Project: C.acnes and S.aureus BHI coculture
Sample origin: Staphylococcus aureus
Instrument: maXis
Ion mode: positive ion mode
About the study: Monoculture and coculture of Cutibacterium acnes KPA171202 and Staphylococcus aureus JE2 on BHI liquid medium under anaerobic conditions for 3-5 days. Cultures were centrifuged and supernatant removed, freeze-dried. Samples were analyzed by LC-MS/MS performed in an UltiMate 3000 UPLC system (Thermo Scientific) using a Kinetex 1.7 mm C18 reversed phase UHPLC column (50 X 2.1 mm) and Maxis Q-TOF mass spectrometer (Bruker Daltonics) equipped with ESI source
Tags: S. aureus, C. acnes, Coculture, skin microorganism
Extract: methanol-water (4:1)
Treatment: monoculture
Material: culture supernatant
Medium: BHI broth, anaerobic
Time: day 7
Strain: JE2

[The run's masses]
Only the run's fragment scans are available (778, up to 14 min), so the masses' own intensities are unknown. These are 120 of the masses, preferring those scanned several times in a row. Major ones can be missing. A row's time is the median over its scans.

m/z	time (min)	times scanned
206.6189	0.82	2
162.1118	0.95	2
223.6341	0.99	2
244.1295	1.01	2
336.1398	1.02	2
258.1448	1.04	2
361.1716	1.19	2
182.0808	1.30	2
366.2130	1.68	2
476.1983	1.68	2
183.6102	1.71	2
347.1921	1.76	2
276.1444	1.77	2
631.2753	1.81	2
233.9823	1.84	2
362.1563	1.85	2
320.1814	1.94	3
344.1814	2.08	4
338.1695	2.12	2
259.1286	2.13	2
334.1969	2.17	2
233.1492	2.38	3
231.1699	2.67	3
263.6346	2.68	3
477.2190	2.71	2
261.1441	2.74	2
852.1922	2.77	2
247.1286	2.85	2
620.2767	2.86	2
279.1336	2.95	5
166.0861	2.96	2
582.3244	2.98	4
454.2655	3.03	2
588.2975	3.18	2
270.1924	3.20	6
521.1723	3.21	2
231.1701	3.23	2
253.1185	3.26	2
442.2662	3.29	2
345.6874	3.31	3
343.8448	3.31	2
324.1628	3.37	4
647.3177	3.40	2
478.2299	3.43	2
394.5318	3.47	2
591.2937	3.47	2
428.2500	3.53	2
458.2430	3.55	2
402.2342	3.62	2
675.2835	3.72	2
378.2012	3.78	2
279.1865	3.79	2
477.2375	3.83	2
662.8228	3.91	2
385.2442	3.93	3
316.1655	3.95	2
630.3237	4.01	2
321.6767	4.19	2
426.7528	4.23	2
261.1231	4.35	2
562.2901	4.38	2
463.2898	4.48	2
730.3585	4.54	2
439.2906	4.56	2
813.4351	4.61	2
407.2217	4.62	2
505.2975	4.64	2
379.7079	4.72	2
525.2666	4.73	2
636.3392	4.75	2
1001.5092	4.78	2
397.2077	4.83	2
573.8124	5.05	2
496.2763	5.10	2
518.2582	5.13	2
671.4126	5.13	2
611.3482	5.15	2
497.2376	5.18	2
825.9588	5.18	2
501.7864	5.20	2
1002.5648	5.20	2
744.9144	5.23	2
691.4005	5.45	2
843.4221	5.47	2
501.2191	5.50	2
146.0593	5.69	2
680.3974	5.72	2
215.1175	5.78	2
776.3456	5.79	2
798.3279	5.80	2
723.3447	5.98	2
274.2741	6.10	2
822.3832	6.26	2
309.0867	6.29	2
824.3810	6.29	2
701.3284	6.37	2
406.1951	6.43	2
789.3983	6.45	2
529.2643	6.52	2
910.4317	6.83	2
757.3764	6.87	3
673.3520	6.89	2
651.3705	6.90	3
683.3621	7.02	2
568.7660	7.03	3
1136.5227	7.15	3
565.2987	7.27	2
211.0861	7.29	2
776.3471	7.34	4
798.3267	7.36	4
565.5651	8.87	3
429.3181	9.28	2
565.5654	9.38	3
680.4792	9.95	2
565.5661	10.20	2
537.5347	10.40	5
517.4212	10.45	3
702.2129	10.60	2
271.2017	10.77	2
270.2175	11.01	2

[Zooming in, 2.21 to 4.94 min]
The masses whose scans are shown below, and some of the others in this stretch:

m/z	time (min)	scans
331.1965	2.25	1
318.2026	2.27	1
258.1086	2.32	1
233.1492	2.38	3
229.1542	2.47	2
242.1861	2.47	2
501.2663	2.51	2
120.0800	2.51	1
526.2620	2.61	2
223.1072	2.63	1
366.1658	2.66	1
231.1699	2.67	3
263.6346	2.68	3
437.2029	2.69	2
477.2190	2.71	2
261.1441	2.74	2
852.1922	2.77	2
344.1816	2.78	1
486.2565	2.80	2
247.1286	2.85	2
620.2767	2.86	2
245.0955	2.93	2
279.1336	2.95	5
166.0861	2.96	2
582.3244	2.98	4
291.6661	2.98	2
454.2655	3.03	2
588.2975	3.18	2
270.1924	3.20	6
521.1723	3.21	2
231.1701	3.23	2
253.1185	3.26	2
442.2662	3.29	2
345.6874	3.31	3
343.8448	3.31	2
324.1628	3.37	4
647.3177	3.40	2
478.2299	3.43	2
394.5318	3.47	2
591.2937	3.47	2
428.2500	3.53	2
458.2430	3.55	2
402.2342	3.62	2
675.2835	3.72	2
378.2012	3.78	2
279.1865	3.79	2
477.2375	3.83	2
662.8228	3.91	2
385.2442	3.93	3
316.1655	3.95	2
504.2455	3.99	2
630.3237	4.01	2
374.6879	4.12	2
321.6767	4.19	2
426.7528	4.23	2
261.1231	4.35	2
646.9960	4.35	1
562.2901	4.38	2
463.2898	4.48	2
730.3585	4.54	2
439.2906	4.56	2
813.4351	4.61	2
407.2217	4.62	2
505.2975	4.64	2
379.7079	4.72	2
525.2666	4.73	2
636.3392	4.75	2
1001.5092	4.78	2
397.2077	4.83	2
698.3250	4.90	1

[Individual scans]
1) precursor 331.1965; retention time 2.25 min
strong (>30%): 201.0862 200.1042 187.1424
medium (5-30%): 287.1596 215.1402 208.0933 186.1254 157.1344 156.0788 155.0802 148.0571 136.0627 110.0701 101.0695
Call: Likely formula C14H26N4O5 ([M+H]+, ion C14H27N4O5+). Confidence 0.81.
Annotated peaks:
  m/z 101.0695 C4H9N2O+
  m/z 110.0701 C5H8N3+
  m/z 136.0627 C7H8N2O+•
  m/z 155.0802 C7H11N2O2+
  m/z 187.1424 C9H19N2O2+
  m/z 201.0862 C8H13N2O4+
  m/z 215.1402 C13H17N3+•
  m/z 287.1596 C13H23N2O5+ loss of CH4N2

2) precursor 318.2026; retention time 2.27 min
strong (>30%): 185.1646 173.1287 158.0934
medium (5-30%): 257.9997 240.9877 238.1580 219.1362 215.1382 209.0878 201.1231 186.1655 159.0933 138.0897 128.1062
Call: Likely formula C14H27N3O5 ([M+H]+, ion C14H28N3O5+). A better scan would help confirm this. Confidence 0.77.
Annotated peaks:
  m/z 128.1062 C7H14NO+
  m/z 138.0897 C8H12NO+
  m/z 173.1287 C8H17N2O2+
  m/z 185.1646 C10H21N2O+
  m/z 201.1231 C9H17N2O3+
  m/z 215.1382 C10H19N2O3+
  m/z 219.1362 C12H17N3O+•
Chance of each structure for C14H27N3O5 [M+H]+:
  27% Ser-Leu-Val, CC(C)CC(NC(=O)C(N)CO)C(=O)NC(C(=O)O)C(C)C
  7% Val-Leu-Ser, CC(C)CC(NC(=O)C(N)C(C)C)C(=O)NC(CO)C(=O)O
  3% Ser-Ile-Val, CCC(C)C(NC(=O)C(N)CO)C(=O)NC(C(=O)O)C(C)C
  63% something else

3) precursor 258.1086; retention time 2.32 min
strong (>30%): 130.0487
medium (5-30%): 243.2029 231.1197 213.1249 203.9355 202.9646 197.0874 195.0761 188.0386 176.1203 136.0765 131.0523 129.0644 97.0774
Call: Likely formula C10H15N3O5 ([M+H]+, ion C10H16N3O5+). Confidence 0.81.
Annotated peaks:
  m/z 129.0644 C5H9N2O2+
  m/z 130.0487 C5H8NO3+
  m/z 195.0761 C9H11N2O3+ loss of CH5NO2
Chance of each structure for C10H17N3O6 [M+H-H2O]+:
  7% gamma-Glutamylglutamine, NC(=O)CCC(NC(=O)CCC(N)C(=O)O)C(=O)O
  6% Glu-Gln, NC(=O)CCC(NC(=O)C(N)CCC(=O)O)C(=O)O
  87% something else

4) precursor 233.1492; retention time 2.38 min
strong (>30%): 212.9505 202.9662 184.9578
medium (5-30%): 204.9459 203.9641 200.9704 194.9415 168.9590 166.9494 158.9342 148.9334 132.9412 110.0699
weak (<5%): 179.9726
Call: Likely inorganic or metal-containing ion. Confidence 0.80.

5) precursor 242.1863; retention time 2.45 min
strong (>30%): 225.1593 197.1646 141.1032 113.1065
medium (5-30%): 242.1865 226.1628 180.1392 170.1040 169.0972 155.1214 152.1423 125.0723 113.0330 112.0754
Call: Likely formula C12H23N3O2 ([M+H]+, ion C12H24N3O2+). Confidence 0.83.
Annotated peaks:
  m/z 112.0754 C6H10NO+
  m/z 113.1065 C6H13N2+
  m/z 152.1423 C10H18N+ loss of C2H6N2O2
  m/z 169.0972 C8H13N2O2+ loss of C4H11N
  m/z 197.1646 C11H21N2O+ loss of CH3NO
  m/z 225.1593 C12H21N2O2+ loss of NH3
  m/z 242.1865 C12H24N3O2+ (precursor)
Chance of each structure for C12H23N3O2 [M+H]+:
  25% 3-(4-aminobutyl)-6-(2-methylpropyl)piperazine-2,5-dione, CC(C)CC1NC(=O)C(CCCCN)NC1=O
  6% 3-(4-aminobutyl)-6-[(2S)-butan-2-yl]piperazine-2,5-dione, CCC(C)C1NC(=O)C(CCCCN)NC1=O (in silico)
  69% something else

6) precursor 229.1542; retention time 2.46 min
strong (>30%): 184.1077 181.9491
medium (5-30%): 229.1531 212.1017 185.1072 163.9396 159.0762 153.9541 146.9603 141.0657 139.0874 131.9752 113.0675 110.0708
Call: Ion formula probably C11H21N2O3+. Possibly formed in the source. Some main peaks are unassigned, so the spectrum may be mixed.

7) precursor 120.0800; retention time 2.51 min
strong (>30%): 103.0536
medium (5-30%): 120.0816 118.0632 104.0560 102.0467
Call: Composition C8H10N+; not identified further. A better scan would help confirm this. Confidence 0.94.
Annotated peaks:
  m/z 103.0536 C8H7+ loss of NH3
  m/z 120.0816 C8H10N+ (precursor)

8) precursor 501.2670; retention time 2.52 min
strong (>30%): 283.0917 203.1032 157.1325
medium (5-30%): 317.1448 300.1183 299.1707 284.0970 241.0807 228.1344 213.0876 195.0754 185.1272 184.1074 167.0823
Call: Likely formula C21H36N6O8 ([M+H]+, ion C21H37N6O8+). Confidence 0.98. Likely class: Polypeptides.
Annotated peaks:
  m/z 157.1325 C8H17N2O+
  m/z 184.1074 C8H14N3O2+
  m/z 185.1272 C9H17N2O2+
  m/z 195.0754 C9H11N2O3+
  m/z 203.1032 C9H11N6+
  m/z 213.0876 C10H9N6+
  m/z 241.0807 C10H13N2O5+
  m/z 283.0917 C12H15N2O6+
  m/z 299.1707 C13H23N4O4+
  m/z 300.1183 C12H18N3O6+
  m/z 317.1448 C12H21N4O6+
Chance of each structure for C21H36N6O8 [M+H]+:
  7% CC(C)CC(NC(=O)C(C)N)C(=O)NC(CC(N)=O)C(=O)N1CCCC1C(=O)NC(CO)C(=O)O (in silico)
  4% CCC(C)C(NC(=O)C(C)N)C(=O)NC(CC(N)=O)C(=O)N1CCCC1C(=O)NC(CO)C(=O)O (in silico)
  89% something else

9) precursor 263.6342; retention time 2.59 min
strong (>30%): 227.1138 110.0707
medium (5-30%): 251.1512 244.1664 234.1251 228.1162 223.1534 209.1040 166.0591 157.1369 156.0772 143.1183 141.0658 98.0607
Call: No confident match or formula.

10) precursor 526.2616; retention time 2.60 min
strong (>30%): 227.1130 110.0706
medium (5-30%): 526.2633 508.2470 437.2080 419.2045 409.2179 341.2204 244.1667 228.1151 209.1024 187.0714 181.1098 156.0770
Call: [M+H]+ of C22H35N7O8; a weak lead is CC(C)CC(NC(=O)CNC(=O)C(N)CCC(=O)O)C(=O)NC(Cc1cnc[nH]1)C(=O)NC(C)C(=O)O or something close to it. Confidence 0.52.
Annotated peaks:
  m/z 110.0706 C5H8N3+
  m/z 209.1024 C9H13N4O2+
  m/z 227.1130 C9H15N4O3+
  m/z 409.2179 C18H29N6O5+
  m/z 508.2470 C22H34N7O7+ loss of H2O
  m/z 526.2633 C22H36N7O8+ (precursor)
Chance of each structure for C22H35N7O8 [M+H]+:
  24% CC(C)CC(NC(=O)CNC(=O)C(N)CCC(=O)O)C(=O)NC(Cc1cnc[nH]1)C(=O)NC(C)C(=O)O
  3% CCC(C)C(NC(=O)CNC(=O)C(N)CCC(=O)O)C(=O)NC(Cc1cnc[nH]1)C(=O)NC(C)C(=O)O (in silico)
  73% something else

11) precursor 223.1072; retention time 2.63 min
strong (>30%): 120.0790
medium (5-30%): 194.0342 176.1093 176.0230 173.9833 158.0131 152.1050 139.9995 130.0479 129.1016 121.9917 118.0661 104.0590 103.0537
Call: Ion formula probably C11H15N2O3+.

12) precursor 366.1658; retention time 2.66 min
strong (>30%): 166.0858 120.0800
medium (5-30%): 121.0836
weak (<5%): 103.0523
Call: By mass alone: 166.0858 C9H12NO2+, 120.0800 C8H10N+. Possible markers: 120.0800 (phenylalanine immonium).

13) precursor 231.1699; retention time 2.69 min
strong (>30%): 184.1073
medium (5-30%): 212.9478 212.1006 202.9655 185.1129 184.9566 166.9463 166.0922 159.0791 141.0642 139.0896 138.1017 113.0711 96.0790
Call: Likely inorganic or metal-containing ion. A better scan would help confirm this. Confidence 0.78.

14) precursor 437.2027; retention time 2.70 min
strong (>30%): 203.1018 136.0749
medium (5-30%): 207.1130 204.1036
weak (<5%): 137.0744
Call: Likely formula C20H28N4O7 ([M+H]+, ion C20H29N4O7+). Confidence 0.94.
Annotated peaks:
  m/z 136.0749 C8H10NO+
  m/z 203.1018 C8H15N2O4+
Chance of each structure for C20H28N4O7 [M+H]+:
  21% CC(N)C(=O)NC(Cc1ccc(O)cc1)C(=O)N1CCCC1C(=O)NC(CO)C(=O)O (in silico)
  79% something else

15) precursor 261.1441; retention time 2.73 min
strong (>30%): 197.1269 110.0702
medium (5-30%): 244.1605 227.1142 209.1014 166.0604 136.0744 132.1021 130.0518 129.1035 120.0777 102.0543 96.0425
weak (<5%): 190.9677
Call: Mass differences fit CH2O2 + H2O to 197.1269. By mass alone: 110.0702 C5H8N3+, 102.0543 C4H8NO2+. Possible markers: 110.0702 (histidine immonium).

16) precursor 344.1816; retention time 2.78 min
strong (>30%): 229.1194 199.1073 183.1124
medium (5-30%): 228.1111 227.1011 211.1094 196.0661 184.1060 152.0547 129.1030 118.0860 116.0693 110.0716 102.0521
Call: Ion formula probably C15H26N3O6+. Confidence 0.58.
Annotated peaks:
  m/z 110.0716 C5H8N3+
  m/z 116.0693 C5H10NO2+
  m/z 118.0860 C5H12NO2+
  m/z 152.0547 C4H10NO5+
  m/z 183.1124 C9H15N2O2+
  m/z 199.1073 C9H15N2O3+
  m/z 227.1011 C10H15N2O4+
  m/z 228.1111 C13H14N3O+
  m/z 229.1194 C13H15N3O+•
Chance of each structure for C15H25N3O6 [M+H]+:
  7% Pro-Glu-Val, CC(C)C(NC(=O)C(CCC(=O)O)NC(=O)C1CCCN1)C(=O)O
  3% CC(C)C(NC(=O)C(N)CCC(=O)N1CCCC1C(=O)O)C(=O)O (in silico)
  90% something else

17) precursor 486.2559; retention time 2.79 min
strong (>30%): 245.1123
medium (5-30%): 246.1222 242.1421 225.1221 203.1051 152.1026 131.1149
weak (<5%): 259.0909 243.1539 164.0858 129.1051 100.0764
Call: Likely formula C21H35N5O8 ([M+H]+, ion C21H36N5O8+). A better scan would help confirm this. Confidence 0.92.
Annotated peaks:
  m/z 152.1026 C4H14N3O3+
  m/z 203.1051 C13H15O2+
  m/z 225.1221 C11H17N2O3+
  m/z 245.1123 C10H17N2O5+
  m/z 246.1222 C13H16N3O2+
  m/z 259.0909 C10H15N2O6+
Chance of each structure for C21H35N5O8 [M+H]+:
  9% CC(C)CC(N)C(=O)NC(CCC(N)=O)C(=O)N1CCCC1C(=O)NC(CCC(=O)O)C(=O)O (in silico)
  6% CCC(C)C(N)C(=O)NC(CCC(N)=O)C(=O)N1CCCC1C(=O)NC(CCC(=O)O)C(=O)O (in silico)
  85% something else

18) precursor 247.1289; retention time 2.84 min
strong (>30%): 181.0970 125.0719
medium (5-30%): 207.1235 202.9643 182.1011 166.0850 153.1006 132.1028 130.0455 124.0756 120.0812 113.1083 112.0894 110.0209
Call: Ion formula probably C10H19N2O5+. A better scan would help confirm this. Confidence 0.84.
Annotated peaks:
  m/z 124.0756 C7H10NO+
  m/z 153.1006 C8H13N2O+ loss of C2H6O4
  m/z 166.0850 C9H12NO2+
  m/z 181.0970 C9H13N2O2+

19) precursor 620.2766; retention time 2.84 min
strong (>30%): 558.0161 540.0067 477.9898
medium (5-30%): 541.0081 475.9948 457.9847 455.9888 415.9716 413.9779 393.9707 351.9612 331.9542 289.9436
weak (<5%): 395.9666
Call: Composition C25H42N5O13+; not identified further. A better scan would help confirm this. Some main peaks are unassigned, so the spectrum may be mixed.

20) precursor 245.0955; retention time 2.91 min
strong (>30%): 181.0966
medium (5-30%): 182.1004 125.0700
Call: [M+H]+ of C10H16N2O3S; a weak lead is Cyclo(L-Pro-OMet), C[S+]([O-])CCC1NC(=O)C2CCCN2C1=O or something close to it. Confidence 0.63.
Annotated peaks:
  m/z 125.0700 C6H9N2O+
  m/z 181.0966 C9H13N2O2+ loss of CH4OS

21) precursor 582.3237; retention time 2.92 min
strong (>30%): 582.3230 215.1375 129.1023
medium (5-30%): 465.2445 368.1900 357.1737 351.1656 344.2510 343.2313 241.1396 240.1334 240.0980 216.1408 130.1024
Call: Likely formula C26H43N7O8 ([M+H]+, ion C26H44N7O8+). Confidence 0.94.
Annotated peaks:
  m/z 129.1023 C6H13N2O+
  m/z 215.1375 C10H19N2O3+
  m/z 240.0980 C11H10N7+
  m/z 240.1334 C11H18N3O3+
  m/z 351.1656 C16H23N4O5+
  m/z 368.1900 C16H26N5O5+
  m/z 582.3230 C26H44N7O8+ (precursor)

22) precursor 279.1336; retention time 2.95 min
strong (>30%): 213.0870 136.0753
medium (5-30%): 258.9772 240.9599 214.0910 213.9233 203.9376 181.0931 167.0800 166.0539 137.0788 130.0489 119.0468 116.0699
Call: Likely formula C14H18N2O4 ([M+H]+, ion C14H19N2O4+). A better scan would help confirm this. Confidence 0.80.
Annotated peaks:
  m/z 116.0699 C5H10NO2+
  m/z 130.0489 C5H8NO3+
  m/z 136.0753 C8H10NO+
  m/z 167.0800 C8H11N2O2+
  m/z 213.0870 C9H13N2O4+ loss of C5H6

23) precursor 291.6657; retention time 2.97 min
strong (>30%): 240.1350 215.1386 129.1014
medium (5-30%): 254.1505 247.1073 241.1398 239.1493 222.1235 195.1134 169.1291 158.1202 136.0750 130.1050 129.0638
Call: Not annotated.

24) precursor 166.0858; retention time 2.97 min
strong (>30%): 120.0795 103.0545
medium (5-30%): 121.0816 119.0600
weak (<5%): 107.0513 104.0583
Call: [M+H]+ of C9H11NO2; best candidate, uncertain: Phenylalanine, NC(Cc1ccccc1)C(=O)O. Confidence 0.69.
Annotated peaks:
  m/z 103.0545 C8H7+ loss of CH5NO2
  m/z 120.0795 C8H10N+ loss of CH2O2
Chance of each structure for C9H11NO2 [M+H]+:
  69% Phenylalanine, NC(Cc1ccccc1)C(=O)O
  31% something else

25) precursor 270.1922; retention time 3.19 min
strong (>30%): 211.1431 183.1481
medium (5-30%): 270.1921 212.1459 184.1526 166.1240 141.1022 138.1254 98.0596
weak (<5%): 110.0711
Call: [M+H]+ of C12H23N5O2; a weak lead is cyclo(L-Leu-Arg), CC(C)CC1NC(=O)C(CCCNC(=N)N)NC1=O or something close to it. Confidence 0.50.
Annotated peaks:
  m/z 98.0596 C5H8NO+
  m/z 110.0711 C5H8N3+
  m/z 141.1022 C7H13N2O+
  m/z 183.1481 C10H19N2O+ loss of C2H5N3O
  m/z 211.1431 C11H19N2O2+ loss of CH5N3
  m/z 270.1921 C12H24N5O2+ (precursor)
Chance of each structure for C12H23N5O2 [M+H]+:
  36% cyclo(L-Leu-Arg), CC(C)CC1NC(=O)C(CCCNC(=N)N)NC1=O
  8% CCC(C)C1NC(=O)C(CCCNC(=N)N)NC1=O (in silico)
  56% something else

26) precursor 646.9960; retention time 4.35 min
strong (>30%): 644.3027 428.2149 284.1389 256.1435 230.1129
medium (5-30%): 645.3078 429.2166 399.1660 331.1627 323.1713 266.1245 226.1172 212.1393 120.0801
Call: By mass alone: 120.0801 C8H10N+.

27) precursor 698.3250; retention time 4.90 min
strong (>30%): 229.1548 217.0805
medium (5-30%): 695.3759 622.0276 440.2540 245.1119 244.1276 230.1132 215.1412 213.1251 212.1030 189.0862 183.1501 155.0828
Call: Not annotated.

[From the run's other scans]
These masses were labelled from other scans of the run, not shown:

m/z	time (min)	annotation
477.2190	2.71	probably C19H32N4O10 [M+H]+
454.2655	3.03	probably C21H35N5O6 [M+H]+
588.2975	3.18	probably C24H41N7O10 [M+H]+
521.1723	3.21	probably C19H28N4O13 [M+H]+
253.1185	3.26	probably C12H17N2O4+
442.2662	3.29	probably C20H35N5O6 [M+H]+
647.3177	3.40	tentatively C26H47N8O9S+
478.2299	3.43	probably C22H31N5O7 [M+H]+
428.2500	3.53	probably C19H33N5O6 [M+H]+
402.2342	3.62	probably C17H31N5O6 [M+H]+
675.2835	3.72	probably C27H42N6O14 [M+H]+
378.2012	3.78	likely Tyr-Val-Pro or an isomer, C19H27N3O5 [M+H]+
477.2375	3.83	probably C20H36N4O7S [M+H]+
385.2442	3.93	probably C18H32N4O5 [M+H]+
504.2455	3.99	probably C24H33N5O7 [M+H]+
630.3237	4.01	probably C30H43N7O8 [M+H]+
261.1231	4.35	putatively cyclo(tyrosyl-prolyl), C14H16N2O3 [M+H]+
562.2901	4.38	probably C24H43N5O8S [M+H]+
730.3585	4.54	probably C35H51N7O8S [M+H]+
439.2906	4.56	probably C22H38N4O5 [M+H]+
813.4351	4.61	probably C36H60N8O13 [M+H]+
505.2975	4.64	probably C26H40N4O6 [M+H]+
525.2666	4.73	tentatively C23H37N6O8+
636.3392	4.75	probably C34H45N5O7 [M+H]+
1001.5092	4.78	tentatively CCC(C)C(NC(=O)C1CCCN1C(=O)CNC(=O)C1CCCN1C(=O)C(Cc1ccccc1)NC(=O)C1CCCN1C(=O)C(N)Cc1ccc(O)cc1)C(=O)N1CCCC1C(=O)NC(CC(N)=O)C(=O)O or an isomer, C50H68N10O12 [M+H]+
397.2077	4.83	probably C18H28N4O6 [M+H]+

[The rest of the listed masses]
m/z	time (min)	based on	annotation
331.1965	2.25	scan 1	probably C14H26N4O5 [M+H]+
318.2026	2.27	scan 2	probably C14H27N3O5 [M+H]+
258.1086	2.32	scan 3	probably C10H15N3O5 [M+H]+
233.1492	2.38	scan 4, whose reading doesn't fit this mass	unlabelled
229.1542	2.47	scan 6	tentatively C11H21N2O3+ (the spectrum may be mixed)
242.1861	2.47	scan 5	probably C12H23N3O2 [M+H]+
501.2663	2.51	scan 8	probably C21H36N6O8 [M+H]+
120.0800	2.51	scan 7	probably C8H10N+
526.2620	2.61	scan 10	tentatively CC(C)CC(NC(=O)CNC(=O)C(N)CCC(=O)O)C(=O)NC(Cc1cnc[nH]1)C(=O)NC(C)C(=O)O or an isomer, C22H35N7O8 [M+H]+
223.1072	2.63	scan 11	tentatively C11H15N2O3+
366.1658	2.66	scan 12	unlabelled
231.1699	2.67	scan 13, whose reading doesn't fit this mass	unlabelled
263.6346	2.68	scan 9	unlabelled
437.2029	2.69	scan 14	probably C20H28N4O7 [M+H]+
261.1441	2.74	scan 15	unlabelled
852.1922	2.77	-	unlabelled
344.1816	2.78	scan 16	tentatively C15H26N3O6+
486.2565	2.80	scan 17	probably C21H35N5O8 [M+H]+
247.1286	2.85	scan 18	tentatively C10H19N2O5+
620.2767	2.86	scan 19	probably C25H42N5O13+ (the spectrum may be mixed)
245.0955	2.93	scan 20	tentatively Cyclo(L-Pro-OMet) or an isomer, C10H16N2O3S [M+H]+
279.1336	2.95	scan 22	probably C14H18N2O4 [M+H]+
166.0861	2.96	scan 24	tentatively Phenylalanine, C9H11NO2 [M+H]+
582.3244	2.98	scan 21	probably C26H43N7O8 [M+H]+
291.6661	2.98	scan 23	unlabelled
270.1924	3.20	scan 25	tentatively cyclo(L-Leu-Arg) or an isomer, C12H23N5O2 [M+H]+
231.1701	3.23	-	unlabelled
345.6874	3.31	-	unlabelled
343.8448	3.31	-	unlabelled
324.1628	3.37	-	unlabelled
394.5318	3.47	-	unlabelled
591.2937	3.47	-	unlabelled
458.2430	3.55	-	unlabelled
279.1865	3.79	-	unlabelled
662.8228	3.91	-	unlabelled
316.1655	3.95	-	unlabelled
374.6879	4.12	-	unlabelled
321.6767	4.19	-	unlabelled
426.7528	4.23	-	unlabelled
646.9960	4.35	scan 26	unlabelled
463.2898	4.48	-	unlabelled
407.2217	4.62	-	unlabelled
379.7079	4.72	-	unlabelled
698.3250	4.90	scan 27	unlabelled